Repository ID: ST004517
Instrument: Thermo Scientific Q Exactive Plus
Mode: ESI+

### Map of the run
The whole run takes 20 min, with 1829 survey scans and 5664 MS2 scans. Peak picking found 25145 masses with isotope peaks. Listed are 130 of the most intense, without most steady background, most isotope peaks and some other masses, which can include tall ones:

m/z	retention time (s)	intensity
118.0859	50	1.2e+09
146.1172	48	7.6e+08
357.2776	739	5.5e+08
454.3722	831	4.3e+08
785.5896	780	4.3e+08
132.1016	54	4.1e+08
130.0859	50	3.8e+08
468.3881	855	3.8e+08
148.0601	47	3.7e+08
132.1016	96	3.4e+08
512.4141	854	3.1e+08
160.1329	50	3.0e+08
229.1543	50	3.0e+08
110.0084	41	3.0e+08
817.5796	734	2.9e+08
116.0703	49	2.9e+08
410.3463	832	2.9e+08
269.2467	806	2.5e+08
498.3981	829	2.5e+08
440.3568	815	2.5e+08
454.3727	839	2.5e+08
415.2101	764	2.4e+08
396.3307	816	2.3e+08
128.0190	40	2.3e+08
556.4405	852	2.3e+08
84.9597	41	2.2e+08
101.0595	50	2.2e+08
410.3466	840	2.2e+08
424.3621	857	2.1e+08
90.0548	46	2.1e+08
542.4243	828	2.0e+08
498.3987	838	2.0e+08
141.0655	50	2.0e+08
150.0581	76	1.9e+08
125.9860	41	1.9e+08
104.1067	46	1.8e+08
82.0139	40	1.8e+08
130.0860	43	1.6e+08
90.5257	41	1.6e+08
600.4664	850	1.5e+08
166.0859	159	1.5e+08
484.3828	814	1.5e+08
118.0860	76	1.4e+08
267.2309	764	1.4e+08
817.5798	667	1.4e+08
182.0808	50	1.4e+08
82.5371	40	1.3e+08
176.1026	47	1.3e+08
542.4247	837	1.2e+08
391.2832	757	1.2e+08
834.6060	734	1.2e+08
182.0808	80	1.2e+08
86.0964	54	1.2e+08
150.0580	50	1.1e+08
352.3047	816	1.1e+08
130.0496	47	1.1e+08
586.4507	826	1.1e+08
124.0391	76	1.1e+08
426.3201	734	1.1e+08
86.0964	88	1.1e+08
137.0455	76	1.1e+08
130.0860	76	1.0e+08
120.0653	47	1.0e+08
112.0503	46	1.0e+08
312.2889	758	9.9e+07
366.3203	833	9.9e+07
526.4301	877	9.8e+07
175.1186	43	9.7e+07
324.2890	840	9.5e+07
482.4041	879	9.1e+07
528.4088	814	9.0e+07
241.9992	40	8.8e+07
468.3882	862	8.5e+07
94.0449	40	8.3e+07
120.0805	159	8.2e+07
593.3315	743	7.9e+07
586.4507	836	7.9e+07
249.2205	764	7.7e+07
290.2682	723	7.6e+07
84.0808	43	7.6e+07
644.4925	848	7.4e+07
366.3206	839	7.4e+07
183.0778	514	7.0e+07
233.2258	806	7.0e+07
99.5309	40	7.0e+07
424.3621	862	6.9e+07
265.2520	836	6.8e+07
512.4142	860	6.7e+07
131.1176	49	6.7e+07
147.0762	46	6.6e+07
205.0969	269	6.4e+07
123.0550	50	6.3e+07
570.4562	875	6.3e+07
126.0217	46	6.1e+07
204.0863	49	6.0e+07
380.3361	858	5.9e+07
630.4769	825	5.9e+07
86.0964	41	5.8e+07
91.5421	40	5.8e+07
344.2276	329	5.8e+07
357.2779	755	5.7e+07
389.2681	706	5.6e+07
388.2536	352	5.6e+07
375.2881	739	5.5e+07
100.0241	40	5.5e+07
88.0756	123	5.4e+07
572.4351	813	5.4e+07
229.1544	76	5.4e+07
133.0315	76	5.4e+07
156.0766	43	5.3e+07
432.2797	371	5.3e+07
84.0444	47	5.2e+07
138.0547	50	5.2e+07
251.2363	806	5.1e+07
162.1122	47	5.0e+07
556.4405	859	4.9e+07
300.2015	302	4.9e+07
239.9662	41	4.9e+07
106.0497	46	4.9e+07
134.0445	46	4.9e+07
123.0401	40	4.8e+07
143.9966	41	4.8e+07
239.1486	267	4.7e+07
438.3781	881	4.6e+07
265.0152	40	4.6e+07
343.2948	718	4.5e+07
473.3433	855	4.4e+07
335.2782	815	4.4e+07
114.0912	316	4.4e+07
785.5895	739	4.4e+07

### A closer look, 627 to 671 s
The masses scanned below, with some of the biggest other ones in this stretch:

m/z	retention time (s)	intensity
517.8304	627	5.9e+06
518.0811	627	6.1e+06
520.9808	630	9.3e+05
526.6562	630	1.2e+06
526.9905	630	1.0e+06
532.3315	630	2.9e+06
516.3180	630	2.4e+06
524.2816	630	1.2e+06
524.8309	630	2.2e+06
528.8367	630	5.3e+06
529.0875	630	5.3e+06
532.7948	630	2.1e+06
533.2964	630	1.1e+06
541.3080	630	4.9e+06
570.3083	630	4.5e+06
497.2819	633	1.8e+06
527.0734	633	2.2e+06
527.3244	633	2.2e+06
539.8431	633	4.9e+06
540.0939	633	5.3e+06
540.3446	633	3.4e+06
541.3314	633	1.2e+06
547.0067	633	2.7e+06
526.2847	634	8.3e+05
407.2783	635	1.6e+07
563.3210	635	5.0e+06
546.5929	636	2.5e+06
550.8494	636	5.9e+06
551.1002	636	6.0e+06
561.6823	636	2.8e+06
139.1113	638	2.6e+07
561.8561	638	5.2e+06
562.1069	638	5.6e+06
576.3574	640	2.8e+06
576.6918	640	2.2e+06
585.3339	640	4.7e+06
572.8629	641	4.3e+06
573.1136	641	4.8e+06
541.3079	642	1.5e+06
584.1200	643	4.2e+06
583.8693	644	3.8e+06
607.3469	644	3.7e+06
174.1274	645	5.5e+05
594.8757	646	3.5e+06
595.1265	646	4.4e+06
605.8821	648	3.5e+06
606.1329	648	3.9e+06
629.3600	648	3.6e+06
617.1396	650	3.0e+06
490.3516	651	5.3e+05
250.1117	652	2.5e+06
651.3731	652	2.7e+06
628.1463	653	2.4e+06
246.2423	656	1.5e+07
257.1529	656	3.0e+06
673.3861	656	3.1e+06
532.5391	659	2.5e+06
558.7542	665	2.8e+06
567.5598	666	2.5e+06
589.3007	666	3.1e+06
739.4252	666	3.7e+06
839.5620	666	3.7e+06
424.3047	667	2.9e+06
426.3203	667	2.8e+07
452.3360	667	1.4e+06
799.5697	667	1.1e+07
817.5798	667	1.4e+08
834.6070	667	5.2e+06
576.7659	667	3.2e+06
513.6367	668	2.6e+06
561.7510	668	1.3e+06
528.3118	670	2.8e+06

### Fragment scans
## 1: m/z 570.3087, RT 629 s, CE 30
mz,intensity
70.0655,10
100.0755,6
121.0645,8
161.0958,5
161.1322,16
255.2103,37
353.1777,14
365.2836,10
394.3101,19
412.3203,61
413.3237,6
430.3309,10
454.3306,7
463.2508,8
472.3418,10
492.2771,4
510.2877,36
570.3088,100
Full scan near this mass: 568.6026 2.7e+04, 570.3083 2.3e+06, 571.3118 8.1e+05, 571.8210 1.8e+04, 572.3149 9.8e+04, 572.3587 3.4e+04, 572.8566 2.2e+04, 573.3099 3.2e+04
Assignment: Assigned product ions: 510.2877 C27H44NO6S+, 412.3203 C27H42NO2+, 255.2103 C19H27+. Likely formula C29H47NO8S ([M+H]+, ion C29H48NO8S+). Class: Steroids and steroid derivatives.

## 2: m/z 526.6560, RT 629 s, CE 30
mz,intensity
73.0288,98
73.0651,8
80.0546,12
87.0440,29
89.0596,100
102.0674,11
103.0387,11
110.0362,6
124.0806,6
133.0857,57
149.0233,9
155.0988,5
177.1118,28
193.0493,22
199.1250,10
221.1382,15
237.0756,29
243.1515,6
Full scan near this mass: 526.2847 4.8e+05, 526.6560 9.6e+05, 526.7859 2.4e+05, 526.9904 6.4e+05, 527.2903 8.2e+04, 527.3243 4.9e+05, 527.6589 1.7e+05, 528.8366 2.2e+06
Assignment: Low-mass fragments fit 103.0387 C4H7O3+, 89.0596 C4H9O2+, 87.0440 C4H7O2+, 73.0651 C4H9O+, 73.0288 C3H5O2+. Often a marker: 89.0596 (polyethylene glycol unit); isomers are possible. No confident formula. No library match. The spectrum may be mixed.

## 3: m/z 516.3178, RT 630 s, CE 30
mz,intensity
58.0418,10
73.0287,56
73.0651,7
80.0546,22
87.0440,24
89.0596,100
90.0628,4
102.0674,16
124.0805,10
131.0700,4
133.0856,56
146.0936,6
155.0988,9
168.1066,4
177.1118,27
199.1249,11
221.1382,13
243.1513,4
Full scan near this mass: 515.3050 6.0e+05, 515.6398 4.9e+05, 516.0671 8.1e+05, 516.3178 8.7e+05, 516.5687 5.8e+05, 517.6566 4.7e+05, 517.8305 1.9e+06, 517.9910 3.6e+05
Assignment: Low-mass fragments fit 89.0596 C4H9O2+, 87.0440 C4H7O2+, 73.0651 C4H9O+, 73.0287 C3H5O2+. Often a marker: 89.0596 (polyethylene glycol unit); isomers are possible. No confident formula. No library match. The spectrum may be mixed.

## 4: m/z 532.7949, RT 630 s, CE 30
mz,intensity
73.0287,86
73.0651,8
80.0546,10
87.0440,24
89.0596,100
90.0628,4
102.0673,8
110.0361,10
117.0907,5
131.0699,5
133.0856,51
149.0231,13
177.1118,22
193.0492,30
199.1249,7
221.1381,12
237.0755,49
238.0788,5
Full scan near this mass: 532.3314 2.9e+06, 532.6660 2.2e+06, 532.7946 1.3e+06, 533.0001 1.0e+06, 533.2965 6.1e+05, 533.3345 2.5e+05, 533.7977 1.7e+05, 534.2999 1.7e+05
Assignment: Low-mass fragments fit 117.0907 C6H13O2+, 89.0596 C4H9O2+, 87.0440 C4H7O2+, 73.0651 C4H9O+, 73.0287 C3H5O2+. Often a marker: 89.0596 (polyethylene glycol unit); isomers are possible. No confident formula. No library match. The spectrum may be mixed.

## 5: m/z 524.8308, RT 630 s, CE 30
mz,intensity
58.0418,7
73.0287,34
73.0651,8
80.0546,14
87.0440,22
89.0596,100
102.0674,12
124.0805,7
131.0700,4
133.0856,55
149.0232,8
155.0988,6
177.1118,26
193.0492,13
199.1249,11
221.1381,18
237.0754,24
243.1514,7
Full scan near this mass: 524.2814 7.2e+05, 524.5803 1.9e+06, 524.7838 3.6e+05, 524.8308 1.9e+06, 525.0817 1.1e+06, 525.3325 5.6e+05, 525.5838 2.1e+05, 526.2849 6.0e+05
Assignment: Low-mass fragments fit 89.0596 C4H9O2+, 87.0440 C4H7O2+, 73.0651 C4H9O+, 73.0287 C3H5O2+. Often a marker: 89.0596 (polyethylene glycol unit); isomers are possible. No confident formula. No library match. The spectrum may be mixed.

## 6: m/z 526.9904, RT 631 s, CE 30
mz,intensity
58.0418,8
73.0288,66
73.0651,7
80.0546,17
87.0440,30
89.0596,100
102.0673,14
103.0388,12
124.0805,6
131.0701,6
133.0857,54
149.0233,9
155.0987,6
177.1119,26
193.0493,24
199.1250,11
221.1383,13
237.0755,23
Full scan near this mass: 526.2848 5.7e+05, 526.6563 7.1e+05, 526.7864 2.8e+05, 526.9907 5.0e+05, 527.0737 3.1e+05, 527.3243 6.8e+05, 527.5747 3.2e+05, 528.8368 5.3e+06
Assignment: Low-mass fragments fit 103.0388 C4H7O3+, 89.0596 C4H9O2+, 87.0440 C4H7O2+, 73.0651 C4H9O+, 73.0288 C3H5O2+. Often a marker: 89.0596 (polyethylene glycol unit); isomers are possible. No confident formula. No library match. The spectrum may be mixed.

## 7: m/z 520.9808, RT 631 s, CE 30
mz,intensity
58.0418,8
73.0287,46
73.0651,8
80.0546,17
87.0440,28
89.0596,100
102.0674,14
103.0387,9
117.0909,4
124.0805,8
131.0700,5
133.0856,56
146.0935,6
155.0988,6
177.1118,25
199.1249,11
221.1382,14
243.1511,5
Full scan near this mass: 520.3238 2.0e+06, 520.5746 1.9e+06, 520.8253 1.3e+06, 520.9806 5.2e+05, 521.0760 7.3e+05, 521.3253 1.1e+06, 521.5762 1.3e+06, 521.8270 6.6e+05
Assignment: Low-mass fragments fit 103.0387 C4H7O3+, 89.0596 C4H9O2+, 87.0440 C4H7O2+, 73.0651 C4H9O+, 73.0287 C3H5O2+. Often a marker: 89.0596 (polyethylene glycol unit); isomers are possible. No confident formula. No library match. The spectrum may be mixed.

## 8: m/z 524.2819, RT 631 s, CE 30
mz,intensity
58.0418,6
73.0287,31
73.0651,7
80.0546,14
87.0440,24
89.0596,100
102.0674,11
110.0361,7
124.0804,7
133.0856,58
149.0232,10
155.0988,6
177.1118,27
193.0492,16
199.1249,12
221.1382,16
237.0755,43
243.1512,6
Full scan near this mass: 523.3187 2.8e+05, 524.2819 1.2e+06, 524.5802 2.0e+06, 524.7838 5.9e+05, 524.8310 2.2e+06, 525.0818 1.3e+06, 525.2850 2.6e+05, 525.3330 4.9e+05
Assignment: Tentative composition C27H42NO9+. This spectrum alone may not be enough to confirm it. The spectrum may be mixed.
Structure candidates for C27H38O9 [M+NH4]+, most likely first: 11-Hydroxyprogesterone 11-glucuronide, CC(=O)C1CCC2C3CCC4=CC(=O)CCC4(C)C3C(OC3OC(C(=O)O)C(O)C(O)C3O)CC12C 0.13 | none of these 0.87

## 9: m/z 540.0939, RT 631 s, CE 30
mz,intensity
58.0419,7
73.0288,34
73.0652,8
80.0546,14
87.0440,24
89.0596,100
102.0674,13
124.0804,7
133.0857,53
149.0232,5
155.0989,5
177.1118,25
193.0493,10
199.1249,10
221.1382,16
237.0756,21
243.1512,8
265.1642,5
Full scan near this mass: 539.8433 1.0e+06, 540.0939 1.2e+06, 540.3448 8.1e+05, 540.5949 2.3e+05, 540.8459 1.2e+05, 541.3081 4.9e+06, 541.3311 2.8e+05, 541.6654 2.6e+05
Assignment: Low-mass fragments fit 89.0596 C4H9O2+, 87.0440 C4H7O2+, 73.0652 C4H9O+, 73.0288 C3H5O2+. Often a marker: 89.0596 (polyethylene glycol unit); isomers are possible. No confident formula. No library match. The spectrum may be mixed.

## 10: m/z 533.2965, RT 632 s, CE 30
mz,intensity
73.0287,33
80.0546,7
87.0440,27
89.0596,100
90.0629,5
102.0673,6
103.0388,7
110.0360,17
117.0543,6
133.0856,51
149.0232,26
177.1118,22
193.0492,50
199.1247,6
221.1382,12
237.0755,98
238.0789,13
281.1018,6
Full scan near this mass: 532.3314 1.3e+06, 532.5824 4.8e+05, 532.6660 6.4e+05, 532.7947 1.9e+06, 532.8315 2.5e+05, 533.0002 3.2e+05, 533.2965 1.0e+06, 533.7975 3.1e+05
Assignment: Low-mass fragments fit 117.0543 C5H9O3+, 103.0388 C4H7O3+, 89.0596 C4H9O2+, 87.0440 C4H7O2+, 73.0287 C3H5O2+. Often a marker: 89.0596 (polyethylene glycol unit); isomers are possible. Ranked ion formulas (unconfirmed): C27H41N4O7+ 0.16. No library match. The spectrum may be mixed.

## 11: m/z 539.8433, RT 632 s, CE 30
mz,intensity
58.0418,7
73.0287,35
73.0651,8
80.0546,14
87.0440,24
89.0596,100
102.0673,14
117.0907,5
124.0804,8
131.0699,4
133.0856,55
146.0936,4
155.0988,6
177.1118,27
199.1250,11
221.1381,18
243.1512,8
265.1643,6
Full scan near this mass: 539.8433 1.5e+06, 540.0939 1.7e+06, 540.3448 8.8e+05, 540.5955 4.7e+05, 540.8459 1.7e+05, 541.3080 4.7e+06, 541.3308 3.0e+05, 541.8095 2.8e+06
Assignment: Likely multiply charged ion. This ion alone may not settle the call. The spectrum may be mixed.

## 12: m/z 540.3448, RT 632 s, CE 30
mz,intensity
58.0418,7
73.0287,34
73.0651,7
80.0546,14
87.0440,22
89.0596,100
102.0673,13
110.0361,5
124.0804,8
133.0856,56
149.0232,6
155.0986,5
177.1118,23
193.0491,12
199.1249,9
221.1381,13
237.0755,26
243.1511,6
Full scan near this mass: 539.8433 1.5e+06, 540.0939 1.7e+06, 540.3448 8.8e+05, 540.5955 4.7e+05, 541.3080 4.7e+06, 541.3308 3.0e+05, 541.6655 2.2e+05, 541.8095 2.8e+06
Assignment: Low-mass fragments fit 89.0596 C4H9O2+, 87.0440 C4H7O2+, 73.0651 C4H9O+, 73.0287 C3H5O2+. Often a marker: 89.0596 (polyethylene glycol unit); isomers are possible. Ranked ion formulas (unconfirmed): C29H51NO6P+ 0.28. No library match. The spectrum may be mixed.

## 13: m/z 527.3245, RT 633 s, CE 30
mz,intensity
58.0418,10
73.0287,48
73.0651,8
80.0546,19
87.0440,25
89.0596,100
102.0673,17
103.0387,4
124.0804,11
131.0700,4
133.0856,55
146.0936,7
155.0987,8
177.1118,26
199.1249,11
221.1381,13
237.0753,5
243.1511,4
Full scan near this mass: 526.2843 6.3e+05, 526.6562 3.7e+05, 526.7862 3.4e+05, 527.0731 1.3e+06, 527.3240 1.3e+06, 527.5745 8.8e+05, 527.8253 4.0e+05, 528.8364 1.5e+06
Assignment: Low-mass fragments fit 89.0596 C4H9O2+, 87.0440 C4H7O2+, 73.0651 C4H9O+, 73.0287 C3H5O2+. Often a marker: 89.0596 (polyethylene glycol unit); isomers are possible. Ranked ion formulas (unconfirmed): C25H53O7P2+ 0.37. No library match. The spectrum may be mixed.

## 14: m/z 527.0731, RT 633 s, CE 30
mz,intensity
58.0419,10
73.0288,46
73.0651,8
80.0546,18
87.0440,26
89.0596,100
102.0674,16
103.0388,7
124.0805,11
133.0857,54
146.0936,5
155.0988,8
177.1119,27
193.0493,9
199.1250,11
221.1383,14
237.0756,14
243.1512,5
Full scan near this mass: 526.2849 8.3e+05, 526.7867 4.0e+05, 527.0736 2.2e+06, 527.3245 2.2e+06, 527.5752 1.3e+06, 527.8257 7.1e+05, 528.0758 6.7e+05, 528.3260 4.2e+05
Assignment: Low-mass fragments fit 103.0388 C4H7O3+, 89.0596 C4H9O2+, 87.0440 C4H7O2+, 73.0651 C4H9O+, 73.0288 C3H5O2+. Often a marker: 89.0596 (polyethylene glycol unit); isomers are possible. No confident formula. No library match. The spectrum may be mixed.

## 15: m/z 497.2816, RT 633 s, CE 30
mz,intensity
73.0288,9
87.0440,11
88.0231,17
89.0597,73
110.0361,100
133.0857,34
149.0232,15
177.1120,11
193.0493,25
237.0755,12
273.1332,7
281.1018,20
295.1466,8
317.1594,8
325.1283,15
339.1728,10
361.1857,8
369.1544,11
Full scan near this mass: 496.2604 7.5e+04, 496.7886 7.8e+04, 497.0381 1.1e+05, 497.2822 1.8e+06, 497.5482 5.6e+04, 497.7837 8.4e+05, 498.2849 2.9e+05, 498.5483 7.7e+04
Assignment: Low-mass fragments fit 89.0597 C4H9O2+, 87.0440 C4H7O2+, 73.0288 C3H5O2+. Often a marker: 89.0597 (polyethylene glycol unit); isomers are possible. No confident formula. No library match.

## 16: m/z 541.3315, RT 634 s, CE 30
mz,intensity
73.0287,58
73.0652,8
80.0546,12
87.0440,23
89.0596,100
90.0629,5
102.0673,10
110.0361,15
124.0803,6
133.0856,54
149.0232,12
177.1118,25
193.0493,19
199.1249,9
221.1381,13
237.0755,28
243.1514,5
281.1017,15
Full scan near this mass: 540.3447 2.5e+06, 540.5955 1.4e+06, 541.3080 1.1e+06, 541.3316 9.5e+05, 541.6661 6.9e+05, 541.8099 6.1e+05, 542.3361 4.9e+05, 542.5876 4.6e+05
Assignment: Tentative composition C27H50NaO9+. This spectrum alone may not be enough to confirm it. The spectrum may be mixed.
Structure candidates for C27H50O9 [M+Na]+, most likely first: CCCCCCCCC(CC(=O)O)OC(=O)CC(CCCCCCC)OC1OC(C)C(O)C(O)C1O (in silico) 0.09 | CCCCCCCC(CC(=O)OC)OC(=O)CC(CCCCCCC)OC1OC(C)C(O)C(O)C1O (in silico) 0.03 | none of these 0.88

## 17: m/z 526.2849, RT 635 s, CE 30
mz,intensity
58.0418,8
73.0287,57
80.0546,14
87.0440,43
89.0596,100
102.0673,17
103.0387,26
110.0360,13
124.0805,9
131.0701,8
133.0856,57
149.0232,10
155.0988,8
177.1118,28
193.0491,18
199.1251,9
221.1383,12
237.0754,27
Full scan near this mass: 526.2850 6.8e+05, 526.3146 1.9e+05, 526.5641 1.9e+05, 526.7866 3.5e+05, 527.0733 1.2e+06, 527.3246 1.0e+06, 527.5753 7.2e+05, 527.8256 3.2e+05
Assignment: Low-mass fragments fit 131.0701 C6H11O3+, 103.0387 C4H7O3+, 89.0596 C4H9O2+, 87.0440 C4H7O2+, 73.0287 C3H5O2+. Often a marker: 89.0596 (polyethylene glycol unit); isomers are possible. No confident formula. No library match. The spectrum may be mixed.

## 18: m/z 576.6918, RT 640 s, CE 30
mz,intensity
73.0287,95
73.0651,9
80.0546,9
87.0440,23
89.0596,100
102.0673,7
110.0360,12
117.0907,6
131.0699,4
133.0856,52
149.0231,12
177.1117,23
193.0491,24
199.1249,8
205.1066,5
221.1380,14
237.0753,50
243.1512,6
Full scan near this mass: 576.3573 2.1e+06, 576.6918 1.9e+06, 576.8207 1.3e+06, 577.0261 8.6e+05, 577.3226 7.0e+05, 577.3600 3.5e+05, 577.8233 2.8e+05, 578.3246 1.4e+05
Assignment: Low-mass fragments fit 117.0907 C6H13O2+, 89.0596 C4H9O2+, 87.0440 C4H7O2+, 73.0651 C4H9O+, 73.0287 C3H5O2+. Often a marker: 89.0596 (polyethylene glycol unit); isomers are possible. No confident formula. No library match. The spectrum may be mixed.

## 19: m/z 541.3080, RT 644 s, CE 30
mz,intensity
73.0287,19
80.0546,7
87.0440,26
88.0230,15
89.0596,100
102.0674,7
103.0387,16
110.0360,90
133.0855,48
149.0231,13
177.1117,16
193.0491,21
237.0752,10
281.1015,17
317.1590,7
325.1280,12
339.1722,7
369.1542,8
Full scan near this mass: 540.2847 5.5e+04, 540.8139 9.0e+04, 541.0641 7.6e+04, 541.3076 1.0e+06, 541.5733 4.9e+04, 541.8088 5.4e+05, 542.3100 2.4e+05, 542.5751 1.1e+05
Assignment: Fragments: 281.1015 C14H17O6+, 193.0491 C10H9O4+, 177.1117 C8H17O4+, 89.0596 C4H9O2+, 87.0440 C4H7O2+, 73.0287 C3H5O2+. Level 4: C23H40N8O7 | [M+H]+.

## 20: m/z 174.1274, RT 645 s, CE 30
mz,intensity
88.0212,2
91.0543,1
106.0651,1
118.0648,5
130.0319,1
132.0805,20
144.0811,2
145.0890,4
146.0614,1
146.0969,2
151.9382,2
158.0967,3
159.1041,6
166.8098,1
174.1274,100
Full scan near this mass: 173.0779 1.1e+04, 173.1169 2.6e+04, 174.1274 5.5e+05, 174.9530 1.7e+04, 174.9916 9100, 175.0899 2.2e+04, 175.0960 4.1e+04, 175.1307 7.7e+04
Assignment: Precursor loses C3H6 to 132.0805, C4H8 to 118.0648. [M+H]+ of C12H15N; probably 2,2,4-Trimethyl-1,2-dihydroquinoline, CC1=CC(C)(C)Nc2ccccc21 or a near isomer. Class: Quinolines and derivatives.
Structure candidates for C12H15N [M+H]+, most likely first: 2,2,4-Trimethyl-1,2-dihydroquinoline, CC1=CC(C)(C)Nc2ccccc21 0.43 | none of these 0.57

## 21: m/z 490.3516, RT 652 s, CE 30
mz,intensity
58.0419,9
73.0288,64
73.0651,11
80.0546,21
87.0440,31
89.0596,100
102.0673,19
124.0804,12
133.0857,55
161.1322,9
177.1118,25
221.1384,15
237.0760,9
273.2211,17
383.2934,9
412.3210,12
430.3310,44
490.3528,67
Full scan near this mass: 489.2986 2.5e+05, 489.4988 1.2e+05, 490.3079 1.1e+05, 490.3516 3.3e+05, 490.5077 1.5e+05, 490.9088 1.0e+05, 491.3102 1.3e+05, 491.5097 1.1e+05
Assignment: Precursor loses C2H4O2 to 430.3310. Fragment formulas: 430.3310 C27H44NO3+, 73.0288 C3H5O2+. Tentative composition C29H48NO5+. Class: Steroids and steroid derivatives. The spectrum may be mixed.

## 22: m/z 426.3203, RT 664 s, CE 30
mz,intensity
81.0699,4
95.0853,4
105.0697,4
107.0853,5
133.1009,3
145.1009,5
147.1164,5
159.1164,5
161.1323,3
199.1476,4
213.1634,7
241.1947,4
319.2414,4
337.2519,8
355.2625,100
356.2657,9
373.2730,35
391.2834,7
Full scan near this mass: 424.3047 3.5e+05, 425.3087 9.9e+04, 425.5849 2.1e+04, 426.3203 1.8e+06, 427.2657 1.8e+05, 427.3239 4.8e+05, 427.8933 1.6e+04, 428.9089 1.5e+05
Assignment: Fragments: 373.2730 C24H37O3+, 355.2625 C24H35O2+, 337.2519 C24H33O+, 213.1634 C16H21+. Putatively cholic acid (C24H40O5, [M+NH4]+): CC(CCC(=O)O)C1CCC2C3C(O)CC4CC(O)CCC4(C)C3CC(O)C12C. Compound class: Lipids and lipid-like molecules / Steroids and steroid derivatives.

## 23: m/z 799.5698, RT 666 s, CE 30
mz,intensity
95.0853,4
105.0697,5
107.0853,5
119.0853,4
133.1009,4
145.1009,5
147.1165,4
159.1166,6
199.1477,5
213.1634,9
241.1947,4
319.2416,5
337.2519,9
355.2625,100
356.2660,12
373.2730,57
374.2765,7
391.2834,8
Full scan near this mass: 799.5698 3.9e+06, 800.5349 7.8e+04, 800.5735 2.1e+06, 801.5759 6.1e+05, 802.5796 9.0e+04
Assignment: Composition C48H79O9+; not identified further. This ion alone may not settle the call.

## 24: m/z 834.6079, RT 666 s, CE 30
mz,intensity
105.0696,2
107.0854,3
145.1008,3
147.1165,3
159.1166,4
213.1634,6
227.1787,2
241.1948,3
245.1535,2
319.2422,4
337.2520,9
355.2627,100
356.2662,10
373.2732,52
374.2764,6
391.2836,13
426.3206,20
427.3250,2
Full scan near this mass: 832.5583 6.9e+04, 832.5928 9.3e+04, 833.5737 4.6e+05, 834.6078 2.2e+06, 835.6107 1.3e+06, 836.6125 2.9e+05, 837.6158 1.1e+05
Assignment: Elutes with scan 22, and the two masses fit one molecule, C24H40O5, as [M+NH4]+ there and [2M+NH4]+ here. Peaks explained: 426.3206 C24H44NO5+, 373.2732 C24H37O3+, 355.2627 C24H35O2+. Level 3: C24H40O5 | [2M+NH4]+ | cholic acid or isomer | CC(CCC(=O)O)C1CCC2C3C(O)CC4CC(O)CCC4(C)C3CC(O)C12C. (Lipids and lipid-like molecules > Steroids and steroid derivatives)

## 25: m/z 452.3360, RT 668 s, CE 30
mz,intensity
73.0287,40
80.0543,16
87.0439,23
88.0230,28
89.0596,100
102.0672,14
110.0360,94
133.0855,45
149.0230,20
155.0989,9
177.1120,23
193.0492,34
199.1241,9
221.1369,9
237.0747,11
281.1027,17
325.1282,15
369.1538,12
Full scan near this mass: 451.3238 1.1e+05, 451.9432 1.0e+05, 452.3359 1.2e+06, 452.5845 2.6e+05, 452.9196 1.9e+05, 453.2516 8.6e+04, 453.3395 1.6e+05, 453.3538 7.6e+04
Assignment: Low-mass fragments fit 89.0596 C4H9O2+, 87.0439 C4H7O2+, 73.0287 C3H5O2+. Often a marker: 89.0596 (polyethylene glycol unit); isomers are possible. No confident formula. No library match.

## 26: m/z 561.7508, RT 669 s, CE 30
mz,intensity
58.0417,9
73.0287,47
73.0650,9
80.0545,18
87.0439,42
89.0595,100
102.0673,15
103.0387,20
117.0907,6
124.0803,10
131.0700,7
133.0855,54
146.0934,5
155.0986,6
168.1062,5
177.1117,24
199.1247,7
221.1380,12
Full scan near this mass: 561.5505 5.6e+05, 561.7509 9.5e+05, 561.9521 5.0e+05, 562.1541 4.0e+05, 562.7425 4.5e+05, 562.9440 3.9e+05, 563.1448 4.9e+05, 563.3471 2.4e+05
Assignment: Low-mass fragments fit 103.0387 C4H7O3+, 89.0595 C4H9O2+, 87.0439 C4H7O2+, 73.0650 C4H9O+, 73.0287 C3H5O2+. Often a marker: 89.0595 (polyethylene glycol unit); isomers are possible. No confident formula. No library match. The spectrum may be mixed.

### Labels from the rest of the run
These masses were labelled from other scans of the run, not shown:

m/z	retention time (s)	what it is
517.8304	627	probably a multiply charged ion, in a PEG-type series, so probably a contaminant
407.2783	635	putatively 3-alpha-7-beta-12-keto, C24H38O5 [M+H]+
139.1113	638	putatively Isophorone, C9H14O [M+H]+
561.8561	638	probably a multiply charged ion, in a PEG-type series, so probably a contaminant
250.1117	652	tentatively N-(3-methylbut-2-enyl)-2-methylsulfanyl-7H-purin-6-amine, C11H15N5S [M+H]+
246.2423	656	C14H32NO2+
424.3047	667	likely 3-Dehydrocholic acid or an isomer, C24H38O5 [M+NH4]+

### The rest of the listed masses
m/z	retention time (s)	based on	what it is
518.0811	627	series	probably a PEG-type polymer or detergent, in a series 44.026 Da apart in neutral mass
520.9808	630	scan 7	unlabelled
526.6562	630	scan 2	unlabelled
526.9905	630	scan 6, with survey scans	probably an isotope peak of 526.6562
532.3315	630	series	probably a PEG-type polymer or detergent, in a series 44.026 Da apart in neutral mass
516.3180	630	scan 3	unlabelled
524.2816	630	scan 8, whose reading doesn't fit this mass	unlabelled
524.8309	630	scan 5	unlabelled
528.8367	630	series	probably a PEG-type polymer or detergent, in a series 44.026 Da apart in neutral mass
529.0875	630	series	probably a PEG-type polymer or detergent, in a series 44.026 Da apart in neutral mass
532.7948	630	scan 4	unlabelled
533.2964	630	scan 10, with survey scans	probably an isotope peak of 532.7948
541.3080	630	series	probably a PEG-type polymer or detergent, in a series 44.026 Da apart in neutral mass
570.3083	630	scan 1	probably C29H47NO8S [M+H]+
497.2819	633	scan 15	unlabelled
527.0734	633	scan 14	unlabelled
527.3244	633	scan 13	unlabelled
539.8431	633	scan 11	probably a multiply charged ion, in a PEG-type series, so probably a contaminant
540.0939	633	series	probably a PEG-type polymer or detergent, in a series 44.026 Da apart in neutral mass
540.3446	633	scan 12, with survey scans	probably an isotope peak of 539.8431
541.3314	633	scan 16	tentatively C27H50NaO9+ (the spectrum may be mixed)
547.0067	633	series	probably a PEG-type polymer or detergent, in a series 44.026 Da apart in neutral mass
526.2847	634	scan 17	unlabelled
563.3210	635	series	probably a PEG-type polymer or detergent, in a series 44.026 Da apart in neutral mass
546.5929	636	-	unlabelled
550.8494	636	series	probably a PEG-type polymer or detergent, in a series 44.026 Da apart in neutral mass
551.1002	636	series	probably a PEG-type polymer or detergent, in a series 44.026 Da apart in neutral mass
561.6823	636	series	probably a PEG-type polymer or detergent, in a series 44.026 Da apart in neutral mass
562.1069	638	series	probably a PEG-type polymer or detergent, in a series 44.026 Da apart in neutral mass
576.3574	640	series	probably a PEG-type polymer or detergent, in a series 44.026 Da apart in neutral mass
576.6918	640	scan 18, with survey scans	probably an isotope peak of 576.3574
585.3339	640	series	probably a PEG-type polymer or detergent, in a series 44.026 Da apart in neutral mass
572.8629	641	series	probably a PEG-type polymer or detergent, in a series 44.026 Da apart in neutral mass
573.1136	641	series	probably a PEG-type polymer or detergent, in a series 44.026 Da apart in neutral mass
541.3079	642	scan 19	probably C23H40N8O7 [M+H]+
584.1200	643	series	probably a PEG-type polymer or detergent, in a series 44.026 Da apart in neutral mass
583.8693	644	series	probably a PEG-type polymer or detergent, in a series 44.026 Da apart in neutral mass
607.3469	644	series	probably a PEG-type polymer or detergent, in a series 44.026 Da apart in neutral mass
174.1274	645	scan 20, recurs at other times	likely 2,2,4-Trimethyl-1,2-dihydroquinoline or an isomer, C12H15N [M+H]+, usually a lab contaminant (perhaps background, or a peak's tail)
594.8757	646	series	probably a PEG-type polymer or detergent, in a series 44.026 Da apart in neutral mass
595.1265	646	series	probably a PEG-type polymer or detergent, in a series 44.026 Da apart in neutral mass
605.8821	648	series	probably a PEG-type polymer or detergent, in a series 44.026 Da apart in neutral mass
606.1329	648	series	probably a PEG-type polymer or detergent, in a series 44.026 Da apart in neutral mass
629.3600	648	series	probably a PEG-type polymer or detergent, in a series 44.026 Da apart in neutral mass
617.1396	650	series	probably a PEG-type polymer or detergent, in a series 44.026 Da apart in neutral mass
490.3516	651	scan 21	tentatively C29H48NO5+ (the spectrum may be mixed)
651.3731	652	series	probably a PEG-type polymer or detergent, in a series 44.026 Da apart in neutral mass
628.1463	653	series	probably a PEG-type polymer or detergent, in a series 44.026 Da apart in neutral mass
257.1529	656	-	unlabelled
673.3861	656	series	probably a PEG-type polymer or detergent, in a series 44.026 Da apart in neutral mass
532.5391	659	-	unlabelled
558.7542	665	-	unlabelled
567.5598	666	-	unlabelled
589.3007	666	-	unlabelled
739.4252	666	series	probably a PEG-type polymer or detergent, in a series 44.026 Da apart in neutral mass
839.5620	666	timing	probably [2M+Na]+ of the molecule that gives 426.3203 (putatively cholic acid)
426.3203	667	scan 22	putatively cholic acid, C24H40O5 [M+NH4]+
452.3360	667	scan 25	unlabelled
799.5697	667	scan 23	probably C48H79O9+
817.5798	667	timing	probably [2M+H]+ of the molecule that gives 426.3203 (putatively cholic acid)
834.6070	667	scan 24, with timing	probably [2M+NH4]+ of the molecule that gives 426.3203 (putatively cholic acid)
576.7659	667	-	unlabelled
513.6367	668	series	probably a PEG-type polymer or detergent, in a series 44.026 Da apart in neutral mass
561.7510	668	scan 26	unlabelled
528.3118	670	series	probably a PEG-type polymer or detergent, in a series 44.026 Da apart in neutral mass

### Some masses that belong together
- At 667 s, 4 masses probably come from one molecule, putatively cholic acid (C24H40O5): 426.3203 [M+NH4]+, 817.5798 [2M+H]+, 839.5620 [2M+Na]+ and 834.6070 [2M+NH4]+.